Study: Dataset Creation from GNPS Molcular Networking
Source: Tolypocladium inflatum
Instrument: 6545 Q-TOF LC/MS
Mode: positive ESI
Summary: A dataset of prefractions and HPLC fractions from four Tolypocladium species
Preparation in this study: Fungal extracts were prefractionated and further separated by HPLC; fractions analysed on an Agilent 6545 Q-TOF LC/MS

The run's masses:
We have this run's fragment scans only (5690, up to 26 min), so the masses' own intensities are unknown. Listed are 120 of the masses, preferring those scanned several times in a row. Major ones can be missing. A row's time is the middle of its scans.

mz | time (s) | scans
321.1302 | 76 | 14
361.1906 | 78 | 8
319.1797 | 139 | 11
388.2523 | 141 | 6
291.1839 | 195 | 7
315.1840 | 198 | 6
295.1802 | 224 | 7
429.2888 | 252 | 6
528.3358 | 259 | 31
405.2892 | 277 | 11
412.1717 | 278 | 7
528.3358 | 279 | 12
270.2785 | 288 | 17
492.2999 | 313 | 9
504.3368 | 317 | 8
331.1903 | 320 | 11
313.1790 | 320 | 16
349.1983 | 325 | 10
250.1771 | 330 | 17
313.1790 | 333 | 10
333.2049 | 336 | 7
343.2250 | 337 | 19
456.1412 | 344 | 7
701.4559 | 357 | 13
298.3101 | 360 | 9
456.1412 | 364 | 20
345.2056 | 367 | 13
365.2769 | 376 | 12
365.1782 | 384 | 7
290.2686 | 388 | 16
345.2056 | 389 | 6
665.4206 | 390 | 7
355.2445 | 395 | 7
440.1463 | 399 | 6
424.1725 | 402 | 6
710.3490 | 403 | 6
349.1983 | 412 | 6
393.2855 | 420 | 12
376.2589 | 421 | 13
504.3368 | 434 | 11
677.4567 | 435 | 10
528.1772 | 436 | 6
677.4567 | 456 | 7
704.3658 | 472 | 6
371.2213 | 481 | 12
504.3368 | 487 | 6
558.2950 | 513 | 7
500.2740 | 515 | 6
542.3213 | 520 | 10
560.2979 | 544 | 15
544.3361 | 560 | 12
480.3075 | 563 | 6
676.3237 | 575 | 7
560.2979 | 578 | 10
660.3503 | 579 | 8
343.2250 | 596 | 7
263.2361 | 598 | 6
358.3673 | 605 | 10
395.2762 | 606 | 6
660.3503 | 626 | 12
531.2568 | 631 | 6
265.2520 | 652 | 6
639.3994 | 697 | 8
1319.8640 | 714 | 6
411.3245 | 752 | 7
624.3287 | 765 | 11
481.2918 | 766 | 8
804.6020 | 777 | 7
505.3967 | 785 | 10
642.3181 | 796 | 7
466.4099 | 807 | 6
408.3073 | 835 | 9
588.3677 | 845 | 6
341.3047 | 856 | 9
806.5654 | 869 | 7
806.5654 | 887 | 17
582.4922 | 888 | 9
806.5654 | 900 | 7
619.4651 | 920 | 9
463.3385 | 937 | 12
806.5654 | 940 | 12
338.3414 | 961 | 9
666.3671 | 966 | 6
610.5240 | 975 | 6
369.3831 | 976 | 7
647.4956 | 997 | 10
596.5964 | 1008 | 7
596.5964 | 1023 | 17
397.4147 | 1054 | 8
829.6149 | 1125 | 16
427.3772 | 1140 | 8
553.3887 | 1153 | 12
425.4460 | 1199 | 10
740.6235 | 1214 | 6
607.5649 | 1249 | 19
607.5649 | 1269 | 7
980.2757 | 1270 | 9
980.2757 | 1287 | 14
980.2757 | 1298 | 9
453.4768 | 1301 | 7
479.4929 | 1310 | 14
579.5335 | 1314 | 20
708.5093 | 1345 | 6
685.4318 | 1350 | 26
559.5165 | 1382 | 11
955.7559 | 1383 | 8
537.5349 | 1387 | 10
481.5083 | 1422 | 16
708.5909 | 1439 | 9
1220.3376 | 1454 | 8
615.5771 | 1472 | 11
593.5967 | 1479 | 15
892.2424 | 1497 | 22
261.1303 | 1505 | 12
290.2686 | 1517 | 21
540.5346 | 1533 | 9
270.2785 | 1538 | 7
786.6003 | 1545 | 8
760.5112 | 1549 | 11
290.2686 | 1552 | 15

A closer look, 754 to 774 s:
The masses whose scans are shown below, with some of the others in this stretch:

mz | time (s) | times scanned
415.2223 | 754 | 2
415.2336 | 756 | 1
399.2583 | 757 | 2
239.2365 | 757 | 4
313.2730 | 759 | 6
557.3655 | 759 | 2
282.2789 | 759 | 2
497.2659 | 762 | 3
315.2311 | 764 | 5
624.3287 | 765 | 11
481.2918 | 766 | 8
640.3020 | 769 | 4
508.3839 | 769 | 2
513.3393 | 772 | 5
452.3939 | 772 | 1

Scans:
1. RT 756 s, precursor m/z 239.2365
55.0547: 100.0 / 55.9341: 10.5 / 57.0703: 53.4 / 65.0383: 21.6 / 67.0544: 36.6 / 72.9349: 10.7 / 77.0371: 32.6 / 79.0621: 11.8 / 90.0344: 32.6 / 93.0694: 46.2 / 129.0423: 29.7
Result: Composition C16H31O+; not identified further.
Annotated peaks:
93.0694 C7H9+
67.0544 C5H7+
65.0383 C5H5+
57.0703 C4H9+
55.0547 C4H7+

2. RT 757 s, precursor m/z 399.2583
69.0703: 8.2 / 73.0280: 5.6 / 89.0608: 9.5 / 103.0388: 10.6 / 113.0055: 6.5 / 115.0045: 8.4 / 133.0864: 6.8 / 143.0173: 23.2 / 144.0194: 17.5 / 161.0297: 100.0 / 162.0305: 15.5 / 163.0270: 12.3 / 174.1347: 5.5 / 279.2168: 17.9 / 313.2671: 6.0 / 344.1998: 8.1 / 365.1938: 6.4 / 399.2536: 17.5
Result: Small ions: 174.1347 C6H16N5O+, 133.0864 C6H13O3+, 103.0388 C4H7O3+, 73.0280 C3H5O2+, 69.0703 C5H9+.

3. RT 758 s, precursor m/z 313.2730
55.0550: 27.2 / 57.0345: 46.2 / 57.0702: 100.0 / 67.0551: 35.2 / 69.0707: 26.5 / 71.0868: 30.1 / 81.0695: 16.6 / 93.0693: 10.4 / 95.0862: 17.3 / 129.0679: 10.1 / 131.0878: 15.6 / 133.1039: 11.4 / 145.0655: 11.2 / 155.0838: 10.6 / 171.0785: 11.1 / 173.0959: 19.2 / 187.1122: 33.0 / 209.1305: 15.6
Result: Composition C19H37O3+; not identified further.
Annotated peaks:
95.0862 C7H11+
93.0693 C7H9+
81.0695 C6H9+
69.0707 C5H9+
67.0551 C5H7+
57.0702 C4H9+
57.0345 C3H5O+
55.0550 C4H7+

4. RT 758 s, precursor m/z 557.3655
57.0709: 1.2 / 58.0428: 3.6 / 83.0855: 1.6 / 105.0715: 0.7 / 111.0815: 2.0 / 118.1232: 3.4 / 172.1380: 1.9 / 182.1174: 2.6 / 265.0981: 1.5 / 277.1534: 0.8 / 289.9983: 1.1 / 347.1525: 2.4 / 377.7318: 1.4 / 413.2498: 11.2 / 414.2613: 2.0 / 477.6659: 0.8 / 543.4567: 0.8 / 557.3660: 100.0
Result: Ion formula probably C28H54NaO9+. This ion alone may not settle the call.

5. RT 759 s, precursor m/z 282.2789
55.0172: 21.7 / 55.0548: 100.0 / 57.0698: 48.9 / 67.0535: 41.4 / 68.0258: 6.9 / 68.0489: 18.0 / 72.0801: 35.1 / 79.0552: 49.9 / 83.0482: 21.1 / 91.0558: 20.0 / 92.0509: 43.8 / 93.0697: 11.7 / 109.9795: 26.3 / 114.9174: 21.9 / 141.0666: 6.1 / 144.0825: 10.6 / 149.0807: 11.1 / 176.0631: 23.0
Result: Composition C18H36NO+; not identified further.
Annotated peaks:
93.0697 C7H9+
79.0552 C6H7+
72.0801 C4H10N+
68.0489 C4H6N+
67.0535 C5H7+
57.0698 C4H9+
55.0548 C4H7+
55.0172 C3H3O+

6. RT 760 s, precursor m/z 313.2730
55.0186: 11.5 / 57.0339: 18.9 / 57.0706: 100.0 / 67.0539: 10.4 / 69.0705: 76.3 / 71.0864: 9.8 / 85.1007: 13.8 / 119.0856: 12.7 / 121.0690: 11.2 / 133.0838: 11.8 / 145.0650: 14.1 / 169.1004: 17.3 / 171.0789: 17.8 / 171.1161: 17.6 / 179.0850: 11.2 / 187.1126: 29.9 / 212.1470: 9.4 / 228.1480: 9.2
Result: Composition C19H37O3+; not identified further.
Annotated peaks:
119.0856 C9H11+
85.1007 C6H13+
71.0864 C5H11+
69.0705 C5H9+
67.0539 C5H7+
57.0706 C4H9+
57.0339 C3H5O+
55.0186 C3H3O+

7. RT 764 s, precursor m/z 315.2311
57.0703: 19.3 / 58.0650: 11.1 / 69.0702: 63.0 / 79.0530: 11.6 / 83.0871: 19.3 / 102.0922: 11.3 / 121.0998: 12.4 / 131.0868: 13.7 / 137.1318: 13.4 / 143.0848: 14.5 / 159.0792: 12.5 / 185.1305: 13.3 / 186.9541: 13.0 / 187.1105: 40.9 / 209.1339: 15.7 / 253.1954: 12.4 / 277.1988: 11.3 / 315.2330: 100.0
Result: Composition C21H31O2+; not identified further.

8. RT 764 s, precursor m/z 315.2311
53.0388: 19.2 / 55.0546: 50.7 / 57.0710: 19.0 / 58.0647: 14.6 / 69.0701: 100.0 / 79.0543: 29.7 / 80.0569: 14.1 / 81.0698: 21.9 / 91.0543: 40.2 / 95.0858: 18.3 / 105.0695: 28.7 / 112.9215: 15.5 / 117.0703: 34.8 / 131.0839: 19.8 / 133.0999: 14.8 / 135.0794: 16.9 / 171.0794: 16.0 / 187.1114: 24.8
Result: Composition C21H31O2+; not identified further.
Annotated peaks:
187.1114 C13H15O+
117.0703 C9H9+
105.0695 C8H9+
95.0858 C7H11+
91.0543 C7H7+
81.0698 C6H9+
79.0543 C6H7+
69.0701 C5H9+
55.0546 C4H7+
53.0388 C4H5+

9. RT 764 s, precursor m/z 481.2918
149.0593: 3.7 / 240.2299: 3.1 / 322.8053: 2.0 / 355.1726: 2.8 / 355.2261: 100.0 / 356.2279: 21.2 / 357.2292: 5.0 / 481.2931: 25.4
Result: C28H42NaO5+; most likely C28H42O5 as [M+Na]+. No structure assigned. Likely class: Prenol lipids.
Structure candidates for C28H42O5 [M+Na]+, most likely first:
Chaxine B, CC(C)C(C)C=CC(C)C1CCC2C(=CC(=O)OC3(C)CCC(O)CC3=O)C(=O)CCC21C (0.41)
CC(C)C(C)C=CC(C)C1CCC2C(=CC(=O)OC3CCC(C)(O)C(=O)C3)C(=O)CCC21C (0.04)
not listed (0.55)

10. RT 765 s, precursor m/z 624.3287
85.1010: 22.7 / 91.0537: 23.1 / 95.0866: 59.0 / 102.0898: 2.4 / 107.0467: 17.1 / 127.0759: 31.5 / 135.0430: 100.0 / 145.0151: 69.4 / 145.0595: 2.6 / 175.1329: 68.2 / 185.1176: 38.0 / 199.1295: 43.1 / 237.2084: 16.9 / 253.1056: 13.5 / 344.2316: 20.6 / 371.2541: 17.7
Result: Small ions: 127.0759 C7H11O2+, 91.0537 C7H7+, 85.1010 C6H13+. Often a marker: 91.0537 (benzyl or tropylium); isomers are possible.

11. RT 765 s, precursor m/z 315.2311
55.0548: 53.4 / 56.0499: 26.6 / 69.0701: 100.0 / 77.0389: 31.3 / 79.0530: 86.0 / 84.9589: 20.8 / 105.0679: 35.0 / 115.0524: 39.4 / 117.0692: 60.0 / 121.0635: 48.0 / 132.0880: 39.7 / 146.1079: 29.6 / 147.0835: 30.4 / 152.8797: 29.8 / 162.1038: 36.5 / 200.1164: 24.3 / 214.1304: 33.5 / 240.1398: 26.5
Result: Composition C21H31O2+; not identified further.

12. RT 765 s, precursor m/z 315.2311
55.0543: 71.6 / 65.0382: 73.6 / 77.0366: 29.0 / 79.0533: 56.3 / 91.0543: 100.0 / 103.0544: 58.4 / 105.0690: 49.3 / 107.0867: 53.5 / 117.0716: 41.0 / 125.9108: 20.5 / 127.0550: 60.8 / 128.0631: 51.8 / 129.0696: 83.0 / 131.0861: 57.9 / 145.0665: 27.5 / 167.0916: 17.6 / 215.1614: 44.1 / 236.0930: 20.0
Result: Composition C21H31O2+; not identified further.
Annotated peaks:
131.0861 C10H11+
129.0696 C10H9+
128.0631 C10H8+•
127.0550 C10H7+
107.0867 C8H11+
103.0544 C8H7+
91.0543 C7H7+
65.0382 C5H5+
55.0543 C4H7+
Structure candidates for C21H30O2 [M+H]+, most likely first:
C#CC1CC2(C)C(CCC3C4CCC(O)C4(C)CCC32)CC1=O (0.11)
C#CC1C(O)CCC2(C)C1CCC1C3CCC(=O)C3(C)CCC12 (0.05)
not listed (0.84)

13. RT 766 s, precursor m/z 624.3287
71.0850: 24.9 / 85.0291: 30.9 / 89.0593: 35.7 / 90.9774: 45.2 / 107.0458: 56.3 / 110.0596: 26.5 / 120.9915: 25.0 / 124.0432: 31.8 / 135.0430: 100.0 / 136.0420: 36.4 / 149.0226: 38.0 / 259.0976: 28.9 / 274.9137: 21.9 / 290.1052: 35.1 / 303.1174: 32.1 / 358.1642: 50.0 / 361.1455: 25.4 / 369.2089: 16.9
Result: Small ions: 89.0593 C4H9O2+, 85.0291 C4H5O2+, 71.0850 C5H11+. Often a marker: 89.0593 (polyethylene glycol unit); isomers are possible.

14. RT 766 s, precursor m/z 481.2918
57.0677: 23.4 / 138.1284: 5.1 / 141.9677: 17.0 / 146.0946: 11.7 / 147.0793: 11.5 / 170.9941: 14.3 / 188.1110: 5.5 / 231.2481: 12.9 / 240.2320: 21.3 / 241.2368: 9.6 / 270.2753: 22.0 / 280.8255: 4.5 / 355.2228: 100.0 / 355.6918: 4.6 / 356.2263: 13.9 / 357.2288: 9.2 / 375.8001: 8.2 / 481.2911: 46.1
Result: Ion formula probably C28H42NaO5+. This scan alone may not settle the call.

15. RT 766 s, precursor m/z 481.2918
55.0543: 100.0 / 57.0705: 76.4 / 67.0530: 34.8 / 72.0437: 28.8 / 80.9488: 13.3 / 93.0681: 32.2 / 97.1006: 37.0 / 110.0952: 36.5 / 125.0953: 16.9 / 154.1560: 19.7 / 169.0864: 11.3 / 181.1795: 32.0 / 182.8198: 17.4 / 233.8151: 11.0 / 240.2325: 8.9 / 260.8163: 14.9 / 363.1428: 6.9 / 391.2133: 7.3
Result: C28H42NaO5+; most likely C28H42O5 as [M+Na]+. No structure assigned. This scan alone may not settle the call.
Annotated peaks:
169.0864 C9H13O3+
97.1006 C7H13+
57.0705 C4H9+
55.0543 C4H7+
Structure candidates for C28H42O5 [M+Na]+, most likely first:
Chaxine B, CC(C)C(C)C=CC(C)C1CCC2C(=CC(=O)OC3(C)CCC(O)CC3=O)C(=O)CCC21C (0.30)
CC(C)C(C)C=CC(C)C1CCC2C(=CC(=O)OC3CCC(C)(O)C(=O)C3)C(=O)CCC21C (0.03)
not listed (0.67)

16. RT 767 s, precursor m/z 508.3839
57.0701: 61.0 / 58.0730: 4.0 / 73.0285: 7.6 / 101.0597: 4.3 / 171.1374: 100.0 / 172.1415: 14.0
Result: [M+NH4]+ of C26H50O8; best candidate, uncertain: CCCCC(CC)C(=O)OCCOCCOCCOCCOCCOC(=O)C(CC)CCCC. This scan alone may not settle the call.
Annotated peaks:
171.1374 C10H19O2+
101.0597 C5H9O2+
73.0285 C3H5O2+
57.0701 C4H9+
Structure candidates for C26H50O8 [M+NH4]+, most likely first:
CCCCC(CC)C(=O)OCCOCCOCCOCCOCCOC(=O)C(CC)CCCC (0.50)
CCCCCCCC(=O)OCCOCCOCCOCCOCCOC(=O)C(CC)CCCC (0.06)
not listed (0.44)

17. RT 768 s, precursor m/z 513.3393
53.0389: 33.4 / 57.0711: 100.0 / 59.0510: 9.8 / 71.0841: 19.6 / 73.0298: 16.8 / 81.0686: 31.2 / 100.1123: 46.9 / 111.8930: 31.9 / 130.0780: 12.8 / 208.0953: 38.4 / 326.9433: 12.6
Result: Appears at about the same time as scan 16, and together they fit one molecule, C26H50O8, as [M+NH4]+ there and [M+Na]+ here. That would make the ion C26H50NaO8+.

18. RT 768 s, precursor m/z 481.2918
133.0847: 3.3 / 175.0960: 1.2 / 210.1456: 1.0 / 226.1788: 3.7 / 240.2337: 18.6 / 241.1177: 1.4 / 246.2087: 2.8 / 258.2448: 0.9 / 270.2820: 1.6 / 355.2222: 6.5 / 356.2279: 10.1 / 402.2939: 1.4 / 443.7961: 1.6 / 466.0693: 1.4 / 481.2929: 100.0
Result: Ion formula probably C28H42NaO5+. This scan alone may not settle the call.

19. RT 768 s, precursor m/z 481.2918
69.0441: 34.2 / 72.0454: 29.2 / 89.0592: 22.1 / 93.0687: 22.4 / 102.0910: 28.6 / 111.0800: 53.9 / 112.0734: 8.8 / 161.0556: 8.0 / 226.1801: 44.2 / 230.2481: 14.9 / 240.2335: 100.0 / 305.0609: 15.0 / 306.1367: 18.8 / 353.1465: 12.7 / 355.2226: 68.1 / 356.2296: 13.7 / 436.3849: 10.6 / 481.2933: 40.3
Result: Ion formula probably C28H42NaO5+. This scan alone may not settle the call. Much of the strong signal is not assigned to this ion.

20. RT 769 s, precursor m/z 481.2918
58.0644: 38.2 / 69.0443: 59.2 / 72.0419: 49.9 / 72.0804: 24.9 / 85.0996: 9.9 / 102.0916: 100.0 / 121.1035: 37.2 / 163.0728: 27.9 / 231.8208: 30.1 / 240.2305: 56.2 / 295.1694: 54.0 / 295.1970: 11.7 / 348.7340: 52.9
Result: Ion formula probably C28H42NaO5+. This scan alone may not settle the call. Much of the strong signal is not assigned to this ion.

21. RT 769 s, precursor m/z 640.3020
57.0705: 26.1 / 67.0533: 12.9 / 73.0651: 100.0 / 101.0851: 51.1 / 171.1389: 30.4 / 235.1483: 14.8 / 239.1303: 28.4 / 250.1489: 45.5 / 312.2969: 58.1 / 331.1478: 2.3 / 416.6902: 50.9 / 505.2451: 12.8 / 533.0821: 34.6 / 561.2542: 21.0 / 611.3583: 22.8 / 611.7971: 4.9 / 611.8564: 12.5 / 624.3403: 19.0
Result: Small ions: 171.1389 C10H19O2+, 73.0651 C4H9O+, 57.0705 C4H9+.

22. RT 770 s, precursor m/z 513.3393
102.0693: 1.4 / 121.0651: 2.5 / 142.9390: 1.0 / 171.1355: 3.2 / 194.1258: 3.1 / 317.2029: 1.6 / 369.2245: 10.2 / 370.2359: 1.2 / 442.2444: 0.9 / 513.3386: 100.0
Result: Elutes with scan 16, and the two masses fit one molecule, C26H50O8, as [M+NH4]+ there and [M+Na]+ here. That would make the ion C26H50NaO8+.
Annotated peaks:
513.3386 C26H50NaO8+ precursor
369.2245 C18H34NaO6+
121.0651 C8H9O+
Structure candidates for C26H50O8 [M+Na]+, most likely first:
bis[2-(2-butoxyethoxy)ethyl] decanedioate, CCCCOCCOCCOC(=O)CCCCCCCCC(=O)OCCOCCOCCCC (0.11)
not listed (0.89)

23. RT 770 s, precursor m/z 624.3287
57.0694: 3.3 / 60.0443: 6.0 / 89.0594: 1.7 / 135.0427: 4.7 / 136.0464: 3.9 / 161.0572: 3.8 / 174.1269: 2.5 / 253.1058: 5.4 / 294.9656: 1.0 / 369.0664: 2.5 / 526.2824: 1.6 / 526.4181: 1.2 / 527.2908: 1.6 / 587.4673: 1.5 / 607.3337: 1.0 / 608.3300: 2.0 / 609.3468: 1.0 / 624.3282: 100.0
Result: Small ions: 89.0594 C4H9O2+, 60.0443 C2H6NO+, 57.0694 C4H9+. Often a marker: 89.0594 (polyethylene glycol unit); isomers are possible.

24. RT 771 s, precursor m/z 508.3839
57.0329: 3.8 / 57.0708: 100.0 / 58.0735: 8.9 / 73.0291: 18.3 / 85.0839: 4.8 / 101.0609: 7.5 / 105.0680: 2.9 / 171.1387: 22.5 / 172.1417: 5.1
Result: [M+NH4]+ of C26H50O8; best candidate, uncertain: CCCCC(CC)C(=O)OCCOCCOCCOCCOCCOC(=O)C(CC)CCCC.
Annotated peaks:
171.1387 C10H19O2+
101.0609 C5H9O2+
73.0291 C3H5O2+
57.0708 C4H9+
Structure candidates for C26H50O8 [M+NH4]+, most likely first:
CCCCC(CC)C(=O)OCCOCCOCCOCCOCCOC(=O)C(CC)CCCC (0.55)
CCCCCCCC(=O)OCCOCCOCCOCCOCCOC(=O)C(CC)CCCC (0.07)
not listed (0.38)

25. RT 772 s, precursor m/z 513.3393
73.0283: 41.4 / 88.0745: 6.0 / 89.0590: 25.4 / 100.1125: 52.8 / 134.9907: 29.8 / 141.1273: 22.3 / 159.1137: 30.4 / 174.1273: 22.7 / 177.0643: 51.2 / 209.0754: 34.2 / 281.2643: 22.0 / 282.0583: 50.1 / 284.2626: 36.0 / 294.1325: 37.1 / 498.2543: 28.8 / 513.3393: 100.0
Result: Appears at about the same time as scan 16, and together they fit one molecule, C26H50O8, as [M+NH4]+ there and [M+Na]+ here. That would make the ion C26H50NaO8+.

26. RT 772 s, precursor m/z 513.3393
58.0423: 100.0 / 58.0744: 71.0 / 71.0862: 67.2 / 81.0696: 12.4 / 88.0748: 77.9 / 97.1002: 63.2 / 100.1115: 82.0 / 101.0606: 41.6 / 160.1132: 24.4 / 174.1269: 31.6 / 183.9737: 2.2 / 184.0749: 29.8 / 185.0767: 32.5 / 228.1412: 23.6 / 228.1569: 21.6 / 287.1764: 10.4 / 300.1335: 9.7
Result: Elutes with scan 16, and together they fit one molecule, C26H50O8, as [M+NH4]+ there and [M+Na]+ here. So this ion is probably C26H50NaO8+.

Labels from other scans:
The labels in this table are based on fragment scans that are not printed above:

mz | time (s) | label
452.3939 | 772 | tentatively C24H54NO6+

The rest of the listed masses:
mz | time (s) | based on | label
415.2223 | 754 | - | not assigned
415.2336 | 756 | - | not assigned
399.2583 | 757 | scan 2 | not assigned
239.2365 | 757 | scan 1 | C16H31O+
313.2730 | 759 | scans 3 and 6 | C19H37O3+
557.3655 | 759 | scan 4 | tentatively C28H54NaO9+, in a PEG-type series, so probably a contaminant
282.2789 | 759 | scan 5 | C18H36NO+
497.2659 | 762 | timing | probably [M+K]+ of the molecule that gives 481.2918 (C28H42O5)
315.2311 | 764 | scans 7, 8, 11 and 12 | probably C21H31O2+
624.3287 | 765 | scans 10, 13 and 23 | not assigned
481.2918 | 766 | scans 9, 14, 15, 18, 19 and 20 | probably C28H42O5 [M+Na]+
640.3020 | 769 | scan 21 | not assigned
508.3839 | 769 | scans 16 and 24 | tentatively CCCCC(CC)C(=O)OCCOCCOCCOCCOCCOC(=O)C(CC)CCCC, C26H50O8 [M+NH4]+, usually a lab contaminant
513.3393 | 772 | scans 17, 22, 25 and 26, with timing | probably [M+Na]+ of the molecule that gives 508.3839 (tentatively CCCCC(CC)C(=O)OCCOCCOCCOCCOCCOC(=O)C(CC)CCCC), usually a lab contaminant

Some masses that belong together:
- At 766 s, 2 masses probably come from one molecule, C28H42O5: 481.2918 [M+Na]+ and 497.2659 [M+K]+.
- At 769 s, 2 masses probably come from one molecule, tentatively CCCCC(CC)C(=O)OCCOCCOCCOCCOCCOC(=O)C(CC)CCCC (C26H50O8), usually a lab contaminant: 508.3839 [M+NH4]+ and 513.3393 [M+Na]+.